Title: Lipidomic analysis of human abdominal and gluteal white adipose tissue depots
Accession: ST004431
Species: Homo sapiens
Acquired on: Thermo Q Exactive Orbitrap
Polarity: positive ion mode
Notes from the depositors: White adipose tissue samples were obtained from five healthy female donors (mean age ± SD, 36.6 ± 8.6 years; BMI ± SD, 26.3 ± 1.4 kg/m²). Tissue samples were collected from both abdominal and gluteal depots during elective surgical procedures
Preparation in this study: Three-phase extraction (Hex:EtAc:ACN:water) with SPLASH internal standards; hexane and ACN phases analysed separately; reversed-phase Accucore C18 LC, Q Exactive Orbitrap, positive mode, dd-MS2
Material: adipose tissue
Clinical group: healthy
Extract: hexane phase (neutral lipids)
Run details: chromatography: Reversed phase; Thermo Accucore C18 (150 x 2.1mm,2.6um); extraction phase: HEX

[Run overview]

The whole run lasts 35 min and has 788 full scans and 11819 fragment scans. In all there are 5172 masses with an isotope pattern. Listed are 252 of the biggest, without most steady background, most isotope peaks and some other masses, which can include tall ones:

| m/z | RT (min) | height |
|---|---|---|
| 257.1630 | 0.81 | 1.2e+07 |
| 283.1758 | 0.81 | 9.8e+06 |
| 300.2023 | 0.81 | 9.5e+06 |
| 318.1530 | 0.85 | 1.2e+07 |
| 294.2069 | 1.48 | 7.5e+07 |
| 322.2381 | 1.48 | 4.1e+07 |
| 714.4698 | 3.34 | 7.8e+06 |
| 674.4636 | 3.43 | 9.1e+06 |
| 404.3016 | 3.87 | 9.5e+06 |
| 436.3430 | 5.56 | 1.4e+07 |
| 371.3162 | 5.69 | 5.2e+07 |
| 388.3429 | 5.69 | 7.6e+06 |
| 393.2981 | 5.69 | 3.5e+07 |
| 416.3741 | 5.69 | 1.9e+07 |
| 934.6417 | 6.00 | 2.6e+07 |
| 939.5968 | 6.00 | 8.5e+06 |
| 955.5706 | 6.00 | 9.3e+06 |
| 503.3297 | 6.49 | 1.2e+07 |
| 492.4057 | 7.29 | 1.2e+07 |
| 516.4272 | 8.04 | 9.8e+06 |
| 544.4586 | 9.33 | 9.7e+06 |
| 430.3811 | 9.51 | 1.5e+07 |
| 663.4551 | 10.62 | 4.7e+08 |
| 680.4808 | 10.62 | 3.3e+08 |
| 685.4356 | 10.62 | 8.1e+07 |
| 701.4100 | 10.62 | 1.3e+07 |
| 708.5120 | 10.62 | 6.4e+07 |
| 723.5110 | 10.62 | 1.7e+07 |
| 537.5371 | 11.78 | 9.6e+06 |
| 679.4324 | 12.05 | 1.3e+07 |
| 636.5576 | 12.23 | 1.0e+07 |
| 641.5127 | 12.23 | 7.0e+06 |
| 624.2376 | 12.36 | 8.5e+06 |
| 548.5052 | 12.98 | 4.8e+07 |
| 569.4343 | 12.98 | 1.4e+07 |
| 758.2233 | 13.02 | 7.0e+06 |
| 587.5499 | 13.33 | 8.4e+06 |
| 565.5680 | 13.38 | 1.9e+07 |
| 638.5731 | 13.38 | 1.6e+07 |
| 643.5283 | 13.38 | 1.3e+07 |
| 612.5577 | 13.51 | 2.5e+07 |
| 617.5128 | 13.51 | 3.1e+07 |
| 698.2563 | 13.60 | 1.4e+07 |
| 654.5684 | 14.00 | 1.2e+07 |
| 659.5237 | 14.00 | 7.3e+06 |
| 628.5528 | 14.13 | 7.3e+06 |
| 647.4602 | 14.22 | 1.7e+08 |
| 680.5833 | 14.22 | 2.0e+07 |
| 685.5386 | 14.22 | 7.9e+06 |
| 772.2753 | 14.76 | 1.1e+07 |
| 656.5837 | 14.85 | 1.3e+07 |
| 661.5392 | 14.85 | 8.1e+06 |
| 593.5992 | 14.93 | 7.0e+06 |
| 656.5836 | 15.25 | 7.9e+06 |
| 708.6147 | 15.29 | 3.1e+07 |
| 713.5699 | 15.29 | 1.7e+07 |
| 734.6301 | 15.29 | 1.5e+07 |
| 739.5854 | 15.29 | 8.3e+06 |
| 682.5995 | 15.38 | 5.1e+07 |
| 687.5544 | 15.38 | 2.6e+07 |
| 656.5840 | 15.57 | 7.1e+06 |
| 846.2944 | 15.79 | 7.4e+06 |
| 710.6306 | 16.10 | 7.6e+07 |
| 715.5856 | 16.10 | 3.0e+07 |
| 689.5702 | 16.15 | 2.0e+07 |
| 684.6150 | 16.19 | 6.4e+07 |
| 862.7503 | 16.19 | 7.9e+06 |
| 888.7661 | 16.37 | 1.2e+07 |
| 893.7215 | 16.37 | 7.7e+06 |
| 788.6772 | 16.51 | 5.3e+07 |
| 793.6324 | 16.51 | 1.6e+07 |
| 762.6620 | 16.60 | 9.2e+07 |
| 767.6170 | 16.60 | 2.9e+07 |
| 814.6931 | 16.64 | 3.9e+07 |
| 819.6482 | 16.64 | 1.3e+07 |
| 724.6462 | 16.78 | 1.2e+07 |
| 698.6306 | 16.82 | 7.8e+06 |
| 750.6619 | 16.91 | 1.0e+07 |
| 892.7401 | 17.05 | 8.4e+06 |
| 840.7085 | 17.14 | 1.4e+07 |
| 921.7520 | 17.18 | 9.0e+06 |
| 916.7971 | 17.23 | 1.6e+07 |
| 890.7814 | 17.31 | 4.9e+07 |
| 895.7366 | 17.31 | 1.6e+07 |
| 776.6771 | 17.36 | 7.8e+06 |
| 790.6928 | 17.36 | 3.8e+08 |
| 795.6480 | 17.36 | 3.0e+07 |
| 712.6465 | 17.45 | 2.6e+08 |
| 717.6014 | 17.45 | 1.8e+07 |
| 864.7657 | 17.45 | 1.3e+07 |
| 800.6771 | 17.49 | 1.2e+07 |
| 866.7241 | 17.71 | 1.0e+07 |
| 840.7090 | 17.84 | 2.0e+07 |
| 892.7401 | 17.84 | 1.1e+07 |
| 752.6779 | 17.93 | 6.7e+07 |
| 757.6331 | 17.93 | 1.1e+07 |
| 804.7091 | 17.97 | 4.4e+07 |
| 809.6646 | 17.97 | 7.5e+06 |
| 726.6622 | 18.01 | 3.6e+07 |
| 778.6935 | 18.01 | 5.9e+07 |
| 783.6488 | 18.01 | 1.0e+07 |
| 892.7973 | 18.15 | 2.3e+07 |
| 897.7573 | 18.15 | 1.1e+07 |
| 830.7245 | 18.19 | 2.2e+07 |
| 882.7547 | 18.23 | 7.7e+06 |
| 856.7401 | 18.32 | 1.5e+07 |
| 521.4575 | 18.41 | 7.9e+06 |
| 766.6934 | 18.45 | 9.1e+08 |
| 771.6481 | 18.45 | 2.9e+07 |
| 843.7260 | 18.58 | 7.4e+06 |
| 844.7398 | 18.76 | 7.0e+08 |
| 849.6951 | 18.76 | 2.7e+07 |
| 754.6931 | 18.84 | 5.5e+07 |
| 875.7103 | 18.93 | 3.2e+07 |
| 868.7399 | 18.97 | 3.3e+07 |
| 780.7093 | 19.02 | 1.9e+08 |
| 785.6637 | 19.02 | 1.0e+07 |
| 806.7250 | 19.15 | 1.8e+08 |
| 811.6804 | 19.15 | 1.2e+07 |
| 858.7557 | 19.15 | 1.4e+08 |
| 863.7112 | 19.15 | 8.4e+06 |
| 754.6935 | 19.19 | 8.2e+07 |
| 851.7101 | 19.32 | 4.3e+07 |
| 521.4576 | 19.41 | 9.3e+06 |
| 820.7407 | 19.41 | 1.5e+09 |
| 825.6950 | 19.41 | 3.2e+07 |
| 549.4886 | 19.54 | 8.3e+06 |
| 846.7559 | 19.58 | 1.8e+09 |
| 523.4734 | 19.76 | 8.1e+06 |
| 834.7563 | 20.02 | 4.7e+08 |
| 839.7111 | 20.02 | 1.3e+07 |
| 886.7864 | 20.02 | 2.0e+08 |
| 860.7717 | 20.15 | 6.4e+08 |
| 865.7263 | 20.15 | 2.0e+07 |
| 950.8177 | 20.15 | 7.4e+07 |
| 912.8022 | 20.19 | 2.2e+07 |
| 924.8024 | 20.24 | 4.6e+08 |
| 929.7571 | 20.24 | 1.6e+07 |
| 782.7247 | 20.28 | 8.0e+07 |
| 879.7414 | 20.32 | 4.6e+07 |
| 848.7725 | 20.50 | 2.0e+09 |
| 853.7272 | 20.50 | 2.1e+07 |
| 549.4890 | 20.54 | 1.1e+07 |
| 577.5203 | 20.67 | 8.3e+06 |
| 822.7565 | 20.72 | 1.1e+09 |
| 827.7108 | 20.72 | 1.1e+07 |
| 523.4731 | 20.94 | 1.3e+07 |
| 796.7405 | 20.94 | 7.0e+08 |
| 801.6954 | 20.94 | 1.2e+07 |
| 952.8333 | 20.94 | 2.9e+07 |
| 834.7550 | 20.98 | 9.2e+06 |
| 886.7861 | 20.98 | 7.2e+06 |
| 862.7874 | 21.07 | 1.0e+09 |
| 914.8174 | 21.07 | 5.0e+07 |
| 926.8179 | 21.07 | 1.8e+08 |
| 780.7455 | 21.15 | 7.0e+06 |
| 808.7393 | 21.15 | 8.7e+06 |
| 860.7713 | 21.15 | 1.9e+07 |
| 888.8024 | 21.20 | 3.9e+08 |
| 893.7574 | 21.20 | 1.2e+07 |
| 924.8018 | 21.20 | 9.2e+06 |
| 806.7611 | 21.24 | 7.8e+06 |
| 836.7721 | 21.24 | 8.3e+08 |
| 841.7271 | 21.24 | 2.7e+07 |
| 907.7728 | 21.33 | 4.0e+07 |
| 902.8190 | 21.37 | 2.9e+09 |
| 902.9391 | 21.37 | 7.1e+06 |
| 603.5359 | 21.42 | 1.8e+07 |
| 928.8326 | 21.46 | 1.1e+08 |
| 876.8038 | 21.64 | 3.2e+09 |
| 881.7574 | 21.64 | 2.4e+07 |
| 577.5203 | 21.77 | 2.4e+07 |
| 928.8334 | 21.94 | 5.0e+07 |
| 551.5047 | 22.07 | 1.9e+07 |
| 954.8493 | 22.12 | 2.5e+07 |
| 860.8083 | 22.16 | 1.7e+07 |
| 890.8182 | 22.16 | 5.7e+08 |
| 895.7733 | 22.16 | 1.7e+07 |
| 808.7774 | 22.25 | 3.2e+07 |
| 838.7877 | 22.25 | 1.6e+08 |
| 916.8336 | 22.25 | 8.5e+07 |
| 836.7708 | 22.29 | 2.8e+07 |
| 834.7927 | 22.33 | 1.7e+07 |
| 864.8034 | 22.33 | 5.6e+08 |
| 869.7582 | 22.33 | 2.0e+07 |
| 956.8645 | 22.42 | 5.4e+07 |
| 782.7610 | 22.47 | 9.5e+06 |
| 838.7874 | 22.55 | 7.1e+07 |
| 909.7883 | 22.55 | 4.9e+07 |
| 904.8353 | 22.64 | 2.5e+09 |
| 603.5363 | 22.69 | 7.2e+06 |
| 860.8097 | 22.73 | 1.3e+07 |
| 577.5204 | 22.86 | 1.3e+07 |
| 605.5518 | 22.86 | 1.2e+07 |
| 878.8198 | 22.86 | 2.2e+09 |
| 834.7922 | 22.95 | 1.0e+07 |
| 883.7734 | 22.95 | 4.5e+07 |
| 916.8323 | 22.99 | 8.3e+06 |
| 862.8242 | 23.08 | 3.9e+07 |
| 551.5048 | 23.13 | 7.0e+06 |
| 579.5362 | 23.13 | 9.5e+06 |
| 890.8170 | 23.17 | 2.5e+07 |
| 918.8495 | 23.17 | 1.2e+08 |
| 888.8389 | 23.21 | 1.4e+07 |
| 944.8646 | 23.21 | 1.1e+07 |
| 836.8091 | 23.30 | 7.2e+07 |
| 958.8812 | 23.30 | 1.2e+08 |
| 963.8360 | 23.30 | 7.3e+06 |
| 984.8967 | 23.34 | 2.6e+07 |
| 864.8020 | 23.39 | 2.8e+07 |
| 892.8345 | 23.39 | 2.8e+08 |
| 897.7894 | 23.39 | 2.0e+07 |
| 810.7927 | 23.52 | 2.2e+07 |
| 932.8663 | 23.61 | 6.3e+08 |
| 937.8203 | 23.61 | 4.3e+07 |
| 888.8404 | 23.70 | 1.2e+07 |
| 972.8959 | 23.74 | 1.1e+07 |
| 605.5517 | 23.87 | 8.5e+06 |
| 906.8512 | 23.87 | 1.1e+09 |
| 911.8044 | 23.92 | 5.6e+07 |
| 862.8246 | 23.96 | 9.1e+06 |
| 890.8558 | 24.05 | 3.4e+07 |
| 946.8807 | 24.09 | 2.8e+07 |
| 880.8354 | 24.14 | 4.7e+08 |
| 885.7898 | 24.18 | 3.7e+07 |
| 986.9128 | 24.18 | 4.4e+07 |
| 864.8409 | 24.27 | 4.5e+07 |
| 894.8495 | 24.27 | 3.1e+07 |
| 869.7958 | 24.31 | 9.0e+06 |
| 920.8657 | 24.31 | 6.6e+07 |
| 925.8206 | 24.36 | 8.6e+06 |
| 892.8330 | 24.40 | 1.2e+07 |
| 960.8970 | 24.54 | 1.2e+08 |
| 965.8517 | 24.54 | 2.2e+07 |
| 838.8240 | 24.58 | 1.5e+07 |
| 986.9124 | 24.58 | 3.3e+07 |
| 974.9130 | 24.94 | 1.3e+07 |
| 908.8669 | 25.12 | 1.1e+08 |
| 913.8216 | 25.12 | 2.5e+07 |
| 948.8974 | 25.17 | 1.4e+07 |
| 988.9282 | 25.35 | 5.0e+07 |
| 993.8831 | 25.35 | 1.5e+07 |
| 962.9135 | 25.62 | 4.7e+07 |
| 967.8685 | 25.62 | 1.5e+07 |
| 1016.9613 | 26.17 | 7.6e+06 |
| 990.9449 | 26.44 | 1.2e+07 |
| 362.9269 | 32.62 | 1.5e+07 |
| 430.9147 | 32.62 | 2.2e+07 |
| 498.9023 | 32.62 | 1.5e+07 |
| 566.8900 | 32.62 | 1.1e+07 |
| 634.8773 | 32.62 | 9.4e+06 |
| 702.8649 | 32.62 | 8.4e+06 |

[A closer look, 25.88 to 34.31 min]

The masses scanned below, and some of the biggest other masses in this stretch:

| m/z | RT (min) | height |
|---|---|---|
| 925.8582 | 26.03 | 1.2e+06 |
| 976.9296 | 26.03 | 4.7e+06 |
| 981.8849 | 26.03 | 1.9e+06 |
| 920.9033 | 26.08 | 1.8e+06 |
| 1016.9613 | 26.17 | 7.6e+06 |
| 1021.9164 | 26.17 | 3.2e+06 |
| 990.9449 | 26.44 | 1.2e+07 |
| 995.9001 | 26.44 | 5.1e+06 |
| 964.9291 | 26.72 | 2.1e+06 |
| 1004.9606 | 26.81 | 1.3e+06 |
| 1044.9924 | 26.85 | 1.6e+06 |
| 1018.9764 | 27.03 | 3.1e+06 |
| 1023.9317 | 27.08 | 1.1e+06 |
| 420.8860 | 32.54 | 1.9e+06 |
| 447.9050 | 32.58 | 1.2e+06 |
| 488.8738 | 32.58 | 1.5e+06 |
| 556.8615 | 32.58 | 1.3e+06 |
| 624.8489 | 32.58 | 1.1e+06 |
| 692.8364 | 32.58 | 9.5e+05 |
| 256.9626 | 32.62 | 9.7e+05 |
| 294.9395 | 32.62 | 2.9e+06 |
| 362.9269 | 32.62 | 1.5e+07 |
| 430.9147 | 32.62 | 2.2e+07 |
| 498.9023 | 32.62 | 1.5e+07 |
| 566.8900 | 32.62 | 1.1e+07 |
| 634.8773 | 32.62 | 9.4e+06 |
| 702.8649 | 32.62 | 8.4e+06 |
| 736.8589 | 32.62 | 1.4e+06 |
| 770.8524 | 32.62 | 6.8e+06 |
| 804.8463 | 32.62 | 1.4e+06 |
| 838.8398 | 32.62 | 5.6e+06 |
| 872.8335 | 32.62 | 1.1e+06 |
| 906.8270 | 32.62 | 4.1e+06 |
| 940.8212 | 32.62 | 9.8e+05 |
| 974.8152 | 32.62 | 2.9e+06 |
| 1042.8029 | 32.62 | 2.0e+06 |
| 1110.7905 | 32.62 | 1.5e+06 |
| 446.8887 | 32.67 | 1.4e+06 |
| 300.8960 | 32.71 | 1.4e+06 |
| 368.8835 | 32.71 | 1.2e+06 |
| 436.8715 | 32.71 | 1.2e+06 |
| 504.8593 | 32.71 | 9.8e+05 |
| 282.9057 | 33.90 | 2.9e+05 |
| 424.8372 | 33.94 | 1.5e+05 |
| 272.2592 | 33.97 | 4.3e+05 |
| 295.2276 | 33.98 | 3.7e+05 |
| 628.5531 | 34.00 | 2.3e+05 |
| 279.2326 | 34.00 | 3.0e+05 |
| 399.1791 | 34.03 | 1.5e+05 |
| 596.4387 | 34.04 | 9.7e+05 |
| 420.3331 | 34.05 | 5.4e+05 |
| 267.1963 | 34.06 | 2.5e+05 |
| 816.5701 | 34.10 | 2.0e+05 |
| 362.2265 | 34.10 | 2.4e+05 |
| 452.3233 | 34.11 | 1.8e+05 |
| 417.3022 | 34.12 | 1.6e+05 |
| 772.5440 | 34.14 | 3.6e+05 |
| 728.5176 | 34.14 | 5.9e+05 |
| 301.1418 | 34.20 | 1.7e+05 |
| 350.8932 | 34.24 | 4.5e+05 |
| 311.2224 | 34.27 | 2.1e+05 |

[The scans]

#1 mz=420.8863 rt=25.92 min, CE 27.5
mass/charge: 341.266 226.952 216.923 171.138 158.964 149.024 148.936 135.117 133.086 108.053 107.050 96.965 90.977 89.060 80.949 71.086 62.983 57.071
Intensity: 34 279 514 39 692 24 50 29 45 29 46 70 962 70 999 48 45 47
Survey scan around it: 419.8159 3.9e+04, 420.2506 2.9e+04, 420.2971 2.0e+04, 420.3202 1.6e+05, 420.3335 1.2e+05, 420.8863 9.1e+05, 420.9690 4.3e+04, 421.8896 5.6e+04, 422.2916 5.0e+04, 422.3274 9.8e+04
Reads as inorganic or metal-containing ion. (p = 0.80)

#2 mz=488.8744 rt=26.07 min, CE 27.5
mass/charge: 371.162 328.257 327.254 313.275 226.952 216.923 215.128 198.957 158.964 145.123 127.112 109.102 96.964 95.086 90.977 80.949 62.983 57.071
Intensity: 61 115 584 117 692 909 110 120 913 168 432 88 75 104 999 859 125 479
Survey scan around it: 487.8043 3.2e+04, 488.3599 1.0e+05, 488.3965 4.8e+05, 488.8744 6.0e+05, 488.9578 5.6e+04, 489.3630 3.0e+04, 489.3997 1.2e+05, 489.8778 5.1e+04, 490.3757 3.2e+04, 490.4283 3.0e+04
Reads as inorganic or metal-containing ion. (p = 0.80)

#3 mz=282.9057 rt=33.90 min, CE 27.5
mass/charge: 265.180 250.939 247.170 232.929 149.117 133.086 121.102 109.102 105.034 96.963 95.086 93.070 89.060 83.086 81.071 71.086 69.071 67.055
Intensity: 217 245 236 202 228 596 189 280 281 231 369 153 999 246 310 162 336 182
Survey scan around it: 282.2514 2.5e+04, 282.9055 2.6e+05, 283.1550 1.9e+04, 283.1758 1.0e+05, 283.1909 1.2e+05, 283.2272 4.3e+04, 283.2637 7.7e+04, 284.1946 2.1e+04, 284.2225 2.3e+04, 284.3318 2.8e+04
By mass alone: 81.071 C6H9+, 71.086 C5H11+, 69.071 C5H9+, 67.055 C5H7+. The spectrum may be mixed.

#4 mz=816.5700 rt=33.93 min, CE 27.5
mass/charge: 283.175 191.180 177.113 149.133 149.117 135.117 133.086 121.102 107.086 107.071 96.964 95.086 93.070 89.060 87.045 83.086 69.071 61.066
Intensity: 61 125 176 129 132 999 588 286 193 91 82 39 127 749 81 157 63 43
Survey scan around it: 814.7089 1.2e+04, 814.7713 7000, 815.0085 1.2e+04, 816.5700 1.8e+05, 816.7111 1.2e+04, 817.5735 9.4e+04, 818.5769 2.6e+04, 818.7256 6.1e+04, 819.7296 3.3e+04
Tentative composition C40H82NO15+. This spectrum alone may not be enough to confirm it. (p = 0.83).
Peak formulas, by exact mass:
- m/z 61.066 C3H9O+
- m/z 69.071 C5H9+
- m/z 83.086 C6H11+
- m/z 87.045 C4H7O2+
- m/z 89.060 C4H9O2+
- m/z 93.070 C7H9+
- m/z 107.071 C4H11O3+
- m/z 107.086 C8H11+
- m/z 133.086 C6H13O3+
- m/z 177.113 C8H17O4+
- m/z 191.180 C14H23+
Ranked candidates for C40H78O15 [M+NH4]+:
- CCCCCCCC(=O)OCCOCCOCCOCCOCCOCCOCCOCCOCCOCCOCCOCCOC(=O)CCCCCCC (31%)
- CCCCCCCCCC(=O)OCCOCCOCCOCCOCCOCCOCCOCCOCCOCCOCCOCCOC(=O)CCCCC (8%)
- CCCCC(CC)C(=O)OCCOCCOCCOCCOCCOCCOCCOCCOCCOCCOCCOCCOC(=O)C(CC)CCCC (8%)
- CCCCCCCC(=O)OCCOCCOCCOCCOCCOCCOCCOCCOCCOCCOCCOCCOC(=O)C(CC)CCCC (6%)
- not listed (47%)

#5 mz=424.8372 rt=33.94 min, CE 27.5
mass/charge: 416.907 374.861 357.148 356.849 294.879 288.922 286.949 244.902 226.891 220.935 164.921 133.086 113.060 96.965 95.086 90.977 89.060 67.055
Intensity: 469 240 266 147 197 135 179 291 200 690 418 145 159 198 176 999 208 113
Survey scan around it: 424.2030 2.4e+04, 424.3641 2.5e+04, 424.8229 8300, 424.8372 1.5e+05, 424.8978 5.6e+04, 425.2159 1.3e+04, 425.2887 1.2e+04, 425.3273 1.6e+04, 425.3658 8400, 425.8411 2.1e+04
Reads as inorganic or metal-containing ion. (p = 0.80)

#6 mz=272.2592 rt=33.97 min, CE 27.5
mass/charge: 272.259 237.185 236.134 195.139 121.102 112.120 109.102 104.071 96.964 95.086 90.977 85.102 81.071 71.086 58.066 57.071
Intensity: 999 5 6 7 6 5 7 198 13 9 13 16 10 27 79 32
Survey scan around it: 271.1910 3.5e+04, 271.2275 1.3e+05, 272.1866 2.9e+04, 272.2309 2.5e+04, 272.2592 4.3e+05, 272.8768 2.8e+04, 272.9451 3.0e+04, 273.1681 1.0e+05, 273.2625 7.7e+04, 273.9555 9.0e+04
[M+H]+ of C16H33NO2; a weak lead is 2-(Dodecyldimethylammonio)acetate, CCCCCCCCCCCC[N+](C)(C)CC(=O)[O-] or something close to it. (p = 0.69). Class: Carboxylic acids and derivatives.
Peak formulas, by exact mass:
- m/z 57.071 C4H9+
- m/z 58.066 C3H8N+
- m/z 71.086 C5H11+
- m/z 81.071 C6H9+
- m/z 85.102 C6H13+ (C10H21NO2 lost)
- m/z 95.086 C7H11+
- m/z 104.071 C4H10NO2+ (C12H24 lost)
- m/z 272.259 C16H34NO2+ precursor

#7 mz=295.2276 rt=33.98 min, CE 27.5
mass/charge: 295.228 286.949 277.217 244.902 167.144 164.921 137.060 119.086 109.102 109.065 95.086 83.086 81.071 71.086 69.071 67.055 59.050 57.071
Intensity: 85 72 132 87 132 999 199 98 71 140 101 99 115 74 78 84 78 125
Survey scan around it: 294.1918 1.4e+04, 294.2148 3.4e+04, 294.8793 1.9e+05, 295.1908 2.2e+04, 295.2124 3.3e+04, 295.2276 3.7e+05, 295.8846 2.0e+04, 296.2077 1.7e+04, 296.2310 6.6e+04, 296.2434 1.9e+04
Ion C18H31O3+, likely [M+H]+ of C18H30O3; structure open. Some main peaks are unassigned, so the spectrum may be mixed.

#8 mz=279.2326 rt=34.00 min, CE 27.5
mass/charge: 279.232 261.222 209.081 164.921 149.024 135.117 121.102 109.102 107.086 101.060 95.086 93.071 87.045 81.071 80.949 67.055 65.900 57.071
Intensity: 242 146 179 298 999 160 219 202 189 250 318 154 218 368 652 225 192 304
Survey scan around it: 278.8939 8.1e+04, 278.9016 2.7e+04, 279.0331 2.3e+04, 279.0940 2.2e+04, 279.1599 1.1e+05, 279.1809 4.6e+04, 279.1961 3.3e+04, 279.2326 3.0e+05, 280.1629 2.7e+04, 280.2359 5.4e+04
Composition C18H31O2+; not identified further. (p = 1.00) The spectrum may be mixed.
Peak formulas, by exact mass:
- m/z 57.071 C4H9+
- m/z 67.055 C5H7+
- m/z 81.071 C6H9+ (C12H22O2 lost)
- m/z 87.045 C4H7O2+ (C14H24 lost)
- m/z 93.071 C7H9+ (C11H22O2 lost)
- m/z 95.086 C7H11+ (C11H20O2 lost)
- m/z 101.060 C5H9O2+ (C13H22 lost)
- m/z 107.086 C8H11+ (C10H20O2 lost)
- m/z 109.102 C8H13+ (C10H18O2 lost)
- m/z 261.222 C18H29O+ (H2O lost)
- m/z 279.232 C18H31O2+ precursor

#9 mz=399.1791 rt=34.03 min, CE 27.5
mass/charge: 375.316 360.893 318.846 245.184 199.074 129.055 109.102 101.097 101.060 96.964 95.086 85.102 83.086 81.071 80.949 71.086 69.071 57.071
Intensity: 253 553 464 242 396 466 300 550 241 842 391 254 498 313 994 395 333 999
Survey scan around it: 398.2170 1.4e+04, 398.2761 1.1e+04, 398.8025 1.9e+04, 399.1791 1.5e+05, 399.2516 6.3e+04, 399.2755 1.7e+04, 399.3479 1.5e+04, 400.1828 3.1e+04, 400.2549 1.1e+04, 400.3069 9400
Likely Tributyl citrate, CCCCOC(=O)CC(O)(CC(=O)OCCCC)C(=O)OCCCC (C18H32O7, [M+K]+). This ion alone may not settle the call. (p = 0.77).
Peak formulas, by exact mass:
- m/z 57.071 C4H9+
- m/z 69.071 C5H9+
- m/z 71.086 C5H11+
- m/z 81.071 C6H9+
- m/z 83.086 C6H11+
- m/z 85.102 C6H13+
- m/z 95.086 C7H11+
- m/z 101.060 C5H9O2+
- m/z 101.097 C6H13O+
- m/z 109.102 C8H13+
- m/z 129.055 C6H9O3+
- m/z 199.074 C8H16KO3+

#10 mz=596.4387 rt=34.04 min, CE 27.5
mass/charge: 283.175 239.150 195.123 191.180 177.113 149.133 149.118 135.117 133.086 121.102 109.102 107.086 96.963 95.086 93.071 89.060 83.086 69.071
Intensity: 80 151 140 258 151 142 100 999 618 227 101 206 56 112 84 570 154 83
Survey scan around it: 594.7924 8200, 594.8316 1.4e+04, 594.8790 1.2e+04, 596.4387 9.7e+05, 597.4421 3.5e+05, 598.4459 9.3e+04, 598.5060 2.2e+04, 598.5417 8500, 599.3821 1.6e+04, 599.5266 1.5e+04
Tentative composition C30H62NO10+. (p = 0.52).
Peak formulas, by exact mass:
- m/z 69.071 C5H9+
- m/z 83.086 C6H11+
- m/z 89.060 C4H9O2+
- m/z 93.071 C7H9+
- m/z 95.086 C7H11+
- m/z 107.086 C8H11+
- m/z 109.102 C8H13+
- m/z 133.086 C6H13O3+
- m/z 177.113 C8H17O4+
- m/z 191.180 C14H23+
- m/z 195.123 C8H19O5+
- m/z 239.150 C10H23O6+

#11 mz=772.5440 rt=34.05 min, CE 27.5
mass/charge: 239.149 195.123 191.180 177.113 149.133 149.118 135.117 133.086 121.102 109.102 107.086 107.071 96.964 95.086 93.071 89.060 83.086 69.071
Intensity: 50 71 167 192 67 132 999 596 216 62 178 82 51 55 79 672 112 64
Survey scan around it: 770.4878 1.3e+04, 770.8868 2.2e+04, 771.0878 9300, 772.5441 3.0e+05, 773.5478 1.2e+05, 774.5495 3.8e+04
Tentative composition C38H78NO14+. This spectrum alone may not be enough to confirm it. (p = 0.80).
Peak formulas, by exact mass:
- m/z 69.071 C5H9+
- m/z 83.086 C6H11+
- m/z 89.060 C4H9O2+
- m/z 93.071 C7H9+
- m/z 95.086 C7H11+
- m/z 107.071 C4H11O3+
- m/z 107.086 C8H11+
- m/z 109.102 C8H13+
- m/z 133.086 C6H13O3+
- m/z 177.113 C8H17O4+
- m/z 191.180 C14H23+
- m/z 195.123 C8H19O5+
- m/z 239.149 C10H23O6+

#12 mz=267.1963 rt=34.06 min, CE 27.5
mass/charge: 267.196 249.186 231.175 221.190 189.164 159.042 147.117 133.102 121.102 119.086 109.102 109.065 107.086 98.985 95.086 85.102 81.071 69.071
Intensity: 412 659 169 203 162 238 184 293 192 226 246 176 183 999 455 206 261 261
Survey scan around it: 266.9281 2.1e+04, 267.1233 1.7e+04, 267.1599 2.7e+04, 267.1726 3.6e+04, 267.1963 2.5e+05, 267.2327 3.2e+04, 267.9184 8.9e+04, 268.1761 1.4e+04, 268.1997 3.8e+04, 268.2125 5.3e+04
Composition C16H27O3+; not identified further. (p = 0.96).
Peak formulas, by exact mass:
- m/z 69.071 C5H9+ (C11H18O3 lost)
- m/z 81.071 C6H9+ (C10H18O3 lost)
- m/z 85.102 C6H13+ (C10H14O3 lost)
- m/z 95.086 C7H11+ (C9H16O3 lost)
- m/z 107.086 C8H11+ (C8H16O3 lost)
- m/z 109.065 C7H9O+ (C9H18O2 lost)
- m/z 109.102 C8H13+ (C8H14O3 lost)
- m/z 119.086 C9H11+ (C7H16O3 lost)
- m/z 133.102 C10H13+ (C6H14O3 lost)
- m/z 147.117 C11H15+ (C5H12O3 lost)
- m/z 189.164 C14H21+ (C2H6O3 lost)
- m/z 221.190 C15H25O+ (CH2O2 lost)
- m/z 231.175 C16H23O+ (2 H2O lost)
- m/z 249.186 C16H25O2+ (H2O lost)
- m/z 267.196 C16H27O3+ precursor

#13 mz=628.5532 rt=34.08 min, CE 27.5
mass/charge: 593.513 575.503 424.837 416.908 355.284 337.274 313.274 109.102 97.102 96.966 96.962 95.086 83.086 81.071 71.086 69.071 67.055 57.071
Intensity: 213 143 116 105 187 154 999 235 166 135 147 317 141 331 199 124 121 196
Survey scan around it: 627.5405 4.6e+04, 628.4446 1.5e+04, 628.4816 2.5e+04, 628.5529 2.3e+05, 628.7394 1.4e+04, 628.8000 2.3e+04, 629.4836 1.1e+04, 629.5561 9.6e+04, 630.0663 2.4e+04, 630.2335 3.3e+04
Tentative composition C37H74NO6+.
Peak formulas, by exact mass:
- m/z 57.071 C4H9+
- m/z 67.055 C5H7+
- m/z 69.071 C5H9+
- m/z 71.086 C5H11+
- m/z 81.071 C6H9+
- m/z 83.086 C6H11+
- m/z 95.086 C7H11+
- m/z 97.102 C7H13+
- m/z 109.102 C8H13+
- m/z 313.274 C19H37O3+
- m/z 337.274 C21H37O3+

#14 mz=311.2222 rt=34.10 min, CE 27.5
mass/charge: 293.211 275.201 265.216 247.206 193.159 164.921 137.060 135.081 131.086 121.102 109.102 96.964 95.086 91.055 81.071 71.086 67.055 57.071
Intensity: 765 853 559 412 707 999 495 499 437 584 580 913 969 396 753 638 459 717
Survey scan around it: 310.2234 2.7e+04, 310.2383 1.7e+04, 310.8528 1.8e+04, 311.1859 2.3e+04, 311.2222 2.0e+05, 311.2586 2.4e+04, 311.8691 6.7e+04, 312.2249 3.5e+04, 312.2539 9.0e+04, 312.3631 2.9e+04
Composition C18H31O4+; not identified further. (p = 1.00).
Peak formulas, by exact mass:
- m/z 57.071 C4H9+
- m/z 67.055 C5H7+
- m/z 71.086 C5H11+
- m/z 81.071 C6H9+
- m/z 91.055 C7H7+
- m/z 95.086 C7H11+
- m/z 109.102 C8H13+
- m/z 131.086 C10H11+
- m/z 135.081 C9H11O+ (C9H20O3 lost)
- m/z 137.060 C8H9O2+ (C10H22O2 lost)
- m/z 193.159 C13H21O+ (C5H10O3 lost)
- m/z 247.206 C17H27O+ (CH2O2 + H2O lost)
- m/z 275.201 C18H27O2+ (2 H2O lost)

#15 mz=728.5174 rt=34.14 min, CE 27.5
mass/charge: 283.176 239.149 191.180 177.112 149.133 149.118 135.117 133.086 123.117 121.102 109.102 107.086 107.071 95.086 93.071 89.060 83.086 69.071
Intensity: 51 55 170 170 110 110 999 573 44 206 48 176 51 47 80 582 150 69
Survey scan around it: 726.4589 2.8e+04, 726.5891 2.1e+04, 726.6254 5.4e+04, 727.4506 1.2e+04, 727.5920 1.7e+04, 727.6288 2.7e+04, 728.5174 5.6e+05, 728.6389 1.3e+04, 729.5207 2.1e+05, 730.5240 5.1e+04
Tentative composition C36H74NO13+. This spectrum alone may not be enough to confirm it. (p = 0.81).
Peak formulas, by exact mass:
- m/z 69.071 C5H9+
- m/z 83.086 C6H11+
- m/z 89.060 C4H9O2+
- m/z 93.071 C7H9+
- m/z 95.086 C7H11+
- m/z 107.071 C4H11O3+
- m/z 107.086 C8H11+
- m/z 109.102 C8H13+
- m/z 133.086 C6H13O3+
- m/z 177.112 C8H17O4+
- m/z 191.180 C14H23+
- m/z 239.149 C10H23O6+
- m/z 283.176 C12H27O7+
Ranked candidates for C36H70O13 [M+NH4]+:
- CCCCCCCCCC(=O)OCCOCCOCCOCCOCCOCCOCCOCCOCCOCCOC(=O)CCCCC (12%)
- CCCCC(CC)C(=O)OCCOCCOCCOCCOCCOCCOCCOCCOCCOCCOC(=O)C(CC)CCCC (8%)
- CCCCCCCC(=O)OCCOCCOCCOCCOCCOCCOCCOCCOCCOCCOC(=O)C(CC)CCCC (4%)
- not listed (76%)

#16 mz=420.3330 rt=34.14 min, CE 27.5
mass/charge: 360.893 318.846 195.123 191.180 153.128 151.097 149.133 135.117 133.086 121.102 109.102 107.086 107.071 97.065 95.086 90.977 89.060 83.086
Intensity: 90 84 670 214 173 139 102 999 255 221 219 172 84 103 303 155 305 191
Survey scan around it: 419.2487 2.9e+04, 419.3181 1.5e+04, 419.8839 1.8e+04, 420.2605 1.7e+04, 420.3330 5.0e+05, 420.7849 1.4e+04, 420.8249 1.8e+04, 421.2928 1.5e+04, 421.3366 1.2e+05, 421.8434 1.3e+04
Ion C22H46NO6+, likely [M+NH4]+ of C22H42O6; structure open. This scan alone may not settle the call. (p = 0.85).
Peak formulas, by exact mass:
- m/z 83.086 C6H11+
- m/z 95.086 C7H11+
- m/z 97.065 C6H9O+
- m/z 107.071 C4H11O3+
- m/z 107.086 C8H11+
- m/z 109.102 C8H13+
- m/z 151.097 C6H15O4+
- m/z 153.128 C10H17O+
- m/z 191.180 C14H23+
- m/z 195.123 C8H19O5+

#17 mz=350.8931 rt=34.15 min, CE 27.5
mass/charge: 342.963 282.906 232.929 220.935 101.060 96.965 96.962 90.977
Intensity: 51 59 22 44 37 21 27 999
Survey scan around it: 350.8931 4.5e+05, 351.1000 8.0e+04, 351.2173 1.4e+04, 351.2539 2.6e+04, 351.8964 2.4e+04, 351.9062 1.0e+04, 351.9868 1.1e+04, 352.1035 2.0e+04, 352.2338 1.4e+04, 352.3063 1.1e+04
Reads as inorganic or metal-containing ion. (p = 0.80)

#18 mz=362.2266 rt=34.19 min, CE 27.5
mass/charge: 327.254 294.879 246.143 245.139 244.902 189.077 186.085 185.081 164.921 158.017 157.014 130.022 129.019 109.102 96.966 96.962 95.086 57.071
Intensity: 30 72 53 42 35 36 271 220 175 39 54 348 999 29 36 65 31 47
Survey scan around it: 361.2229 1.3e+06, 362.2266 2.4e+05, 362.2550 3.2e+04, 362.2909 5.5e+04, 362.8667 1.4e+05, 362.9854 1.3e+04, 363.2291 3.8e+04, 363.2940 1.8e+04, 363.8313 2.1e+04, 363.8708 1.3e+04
Likely Tributyl citrate, CCCCOC(=O)CC(O)(CC(=O)OCCCC)C(=O)OCCCC (C18H32O7, [M+H]+). (p = 0.77) Class: Carboxylic acids and derivatives. What was isolated is the M+1 isotope of that ion.

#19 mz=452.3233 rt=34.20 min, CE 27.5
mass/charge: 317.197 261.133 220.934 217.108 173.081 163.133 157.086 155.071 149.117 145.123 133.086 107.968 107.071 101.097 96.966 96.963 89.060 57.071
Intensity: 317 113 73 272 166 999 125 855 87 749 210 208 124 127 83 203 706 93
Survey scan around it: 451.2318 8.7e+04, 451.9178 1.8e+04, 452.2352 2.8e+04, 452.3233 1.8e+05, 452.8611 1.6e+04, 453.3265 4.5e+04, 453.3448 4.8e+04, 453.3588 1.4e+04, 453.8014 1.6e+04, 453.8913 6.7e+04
[M+NH4]+ of C22H42O8; best candidate, uncertain: Bis[2-(2-butoxyethoxy)ethyl] hexandioate, CCCCOCCOCCOC(=O)CCCCC(=O)OCCOCCOCCCC. (p = 0.70).
Peak formulas, by exact mass:
- m/z 57.071 C4H9+
- m/z 89.060 C4H9O2+
- m/z 101.097 C6H13O+
- m/z 107.071 C4H11O3+
- m/z 133.086 C6H13O3+
- m/z 145.123 C8H17O2+
- m/z 155.071 C8H11O3+
- m/z 157.086 C8H13O3+
- m/z 163.133 C8H19O3+
- m/z 173.081 C8H13O4+
- m/z 217.108 C10H17O5+
Ranked candidates for C22H42O8 [M+NH4]+:
- Bis[2-(2-butoxyethoxy)ethyl] hexandioate, CCCCOCCOCCOC(=O)CCCCC(=O)OCCOCCOCCCC (70%)
- not listed (30%)

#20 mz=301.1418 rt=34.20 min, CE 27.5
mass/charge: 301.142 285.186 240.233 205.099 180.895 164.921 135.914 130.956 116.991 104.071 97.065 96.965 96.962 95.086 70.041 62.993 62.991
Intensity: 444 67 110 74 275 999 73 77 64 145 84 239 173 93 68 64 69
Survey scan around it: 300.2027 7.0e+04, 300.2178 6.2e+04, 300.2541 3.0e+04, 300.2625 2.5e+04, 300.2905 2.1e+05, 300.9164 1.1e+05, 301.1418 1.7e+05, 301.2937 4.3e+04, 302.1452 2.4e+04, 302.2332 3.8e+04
Tentative composition C16H22NaO4+. This ion alone may not settle the call. The spectrum may be mixed.

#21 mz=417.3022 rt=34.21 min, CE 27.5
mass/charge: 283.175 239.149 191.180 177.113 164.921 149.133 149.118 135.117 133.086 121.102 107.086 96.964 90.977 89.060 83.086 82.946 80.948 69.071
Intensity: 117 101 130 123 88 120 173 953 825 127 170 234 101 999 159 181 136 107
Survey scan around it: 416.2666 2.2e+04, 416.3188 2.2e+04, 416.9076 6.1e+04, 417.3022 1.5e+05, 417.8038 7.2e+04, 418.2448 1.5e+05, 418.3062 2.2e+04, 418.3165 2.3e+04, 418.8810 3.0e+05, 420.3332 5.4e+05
By mass alone: 133.086 C6H13O3+, 107.086 C8H11+, 89.060 C4H9O2+, 83.086 C6H11+, 69.071 C5H9+.

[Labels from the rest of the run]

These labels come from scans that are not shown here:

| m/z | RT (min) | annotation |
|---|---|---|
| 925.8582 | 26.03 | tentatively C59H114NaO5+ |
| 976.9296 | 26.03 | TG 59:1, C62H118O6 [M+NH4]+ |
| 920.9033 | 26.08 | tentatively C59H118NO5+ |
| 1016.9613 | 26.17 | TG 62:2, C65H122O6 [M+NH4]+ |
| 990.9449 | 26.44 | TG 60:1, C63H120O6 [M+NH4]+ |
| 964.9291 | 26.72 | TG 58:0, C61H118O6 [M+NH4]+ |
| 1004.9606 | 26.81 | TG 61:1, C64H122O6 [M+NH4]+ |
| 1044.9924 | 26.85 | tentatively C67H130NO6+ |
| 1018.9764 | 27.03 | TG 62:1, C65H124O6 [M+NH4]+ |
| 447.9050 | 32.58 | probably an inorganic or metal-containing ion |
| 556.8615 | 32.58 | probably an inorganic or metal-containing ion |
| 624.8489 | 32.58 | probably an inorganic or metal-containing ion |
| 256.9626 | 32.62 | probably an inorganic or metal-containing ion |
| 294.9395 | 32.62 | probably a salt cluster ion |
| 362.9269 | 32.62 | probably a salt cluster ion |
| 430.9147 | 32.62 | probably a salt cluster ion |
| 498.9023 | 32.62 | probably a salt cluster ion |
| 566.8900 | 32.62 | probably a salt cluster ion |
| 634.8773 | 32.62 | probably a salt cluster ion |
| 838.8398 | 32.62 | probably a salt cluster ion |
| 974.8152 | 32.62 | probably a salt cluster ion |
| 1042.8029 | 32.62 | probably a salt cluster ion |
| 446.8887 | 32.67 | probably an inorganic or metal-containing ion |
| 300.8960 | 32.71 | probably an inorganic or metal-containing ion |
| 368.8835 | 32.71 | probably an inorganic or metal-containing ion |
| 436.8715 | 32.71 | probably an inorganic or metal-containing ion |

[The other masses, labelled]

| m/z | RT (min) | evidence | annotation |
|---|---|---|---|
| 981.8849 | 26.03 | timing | probably [M+Na]+ of the molecule that gives 976.9296 (TG 59:1) |
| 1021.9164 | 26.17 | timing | probably [M+Na]+ of the molecule that gives 1016.9613 (TG 62:2) |
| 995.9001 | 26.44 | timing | probably [M+Na]+ of the molecule that gives 990.9449 (TG 60:1) |
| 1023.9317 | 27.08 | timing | probably [M+Na]+ of the molecule that gives 1018.9764 (TG 62:1) |
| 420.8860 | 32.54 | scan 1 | probably an inorganic or metal-containing ion |
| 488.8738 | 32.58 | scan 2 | probably an inorganic or metal-containing ion |
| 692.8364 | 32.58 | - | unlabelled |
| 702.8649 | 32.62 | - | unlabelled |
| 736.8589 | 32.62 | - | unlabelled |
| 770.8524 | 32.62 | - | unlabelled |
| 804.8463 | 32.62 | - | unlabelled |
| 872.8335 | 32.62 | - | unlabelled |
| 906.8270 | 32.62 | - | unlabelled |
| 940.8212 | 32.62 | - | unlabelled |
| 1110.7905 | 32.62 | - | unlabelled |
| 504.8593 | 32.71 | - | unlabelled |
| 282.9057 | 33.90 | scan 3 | unlabelled |
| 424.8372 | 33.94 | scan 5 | probably an inorganic or metal-containing ion |
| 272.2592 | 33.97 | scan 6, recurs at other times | tentatively 2-(Dodecyldimethylammonio)acetate or an isomer, C16H33NO2 [M+H]+, usually a lab contaminant (perhaps background, or a peak's tail) |
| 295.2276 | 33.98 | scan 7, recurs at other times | probably C18H30O3 [M+H]+ (the spectrum may be mixed) (perhaps background, or a peak's tail) |
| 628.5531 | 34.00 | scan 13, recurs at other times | tentatively C37H74NO6+ (perhaps background, or a peak's tail) |
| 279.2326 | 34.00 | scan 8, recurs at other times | C18H31O2+ (the spectrum may be mixed) (perhaps background, or a peak's tail) |
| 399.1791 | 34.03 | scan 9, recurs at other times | likely Tributyl citrate, C18H32O7 [M+K]+, usually a lab contaminant (perhaps background, or a peak's tail) |
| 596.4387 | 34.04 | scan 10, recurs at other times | tentatively C30H62NO10+ (perhaps background, or a peak's tail) |
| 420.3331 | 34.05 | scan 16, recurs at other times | probably C22H42O6 [M+NH4]+ (perhaps background, or a peak's tail) |
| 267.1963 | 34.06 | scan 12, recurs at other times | C16H27O3+ (perhaps background, or a peak's tail) |
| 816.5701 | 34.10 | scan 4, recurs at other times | tentatively C40H82NO15+ (perhaps background, or a peak's tail) |
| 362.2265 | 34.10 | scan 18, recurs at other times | perhaps an isotope peak of C18H33O7+ (perhaps background, or a peak's tail) |
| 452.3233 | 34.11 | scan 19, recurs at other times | tentatively Bis[2-(2-butoxyethoxy)ethyl] hexandioate, C22H42O8 [M+NH4]+, usually a lab contaminant (perhaps background, or a peak's tail) |
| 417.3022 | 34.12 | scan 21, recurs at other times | unlabelled (perhaps background, or a peak's tail) |
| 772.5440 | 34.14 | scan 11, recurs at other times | tentatively C38H78NO14+ (perhaps background, or a peak's tail) |
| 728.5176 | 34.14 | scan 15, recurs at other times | tentatively C36H74NO13+ (perhaps background, or a peak's tail) |
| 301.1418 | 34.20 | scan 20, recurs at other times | tentatively C16H22NaO4+ (the spectrum may be mixed) (perhaps background, or a peak's tail) |
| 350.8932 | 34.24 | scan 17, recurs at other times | probably an inorganic or metal-containing ion (perhaps background, or a peak's tail) |
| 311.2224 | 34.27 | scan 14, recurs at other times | C18H31O4+ (perhaps background, or a peak's tail) |

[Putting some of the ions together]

- At 26.03 min, 2 masses probably come from one molecule, TG 59:1 (C62H118O6): 976.9296 [M+NH4]+ and 981.8849 [M+Na]+.
- At 26.17 min, 2 masses probably come from one molecule, TG 62:2 (C65H122O6): 1016.9613 [M+NH4]+ and 1021.9164 [M+Na]+.
- At 26.44 min, 2 masses probably come from one molecule, TG 60:1 (C63H120O6): 990.9449 [M+NH4]+ and 995.9001 [M+Na]+.
- At 27.03 min, 2 masses probably come from one molecule, TG 62:1 (C65H124O6): 1018.9764 [M+NH4]+ and 1023.9317 [M+Na]+.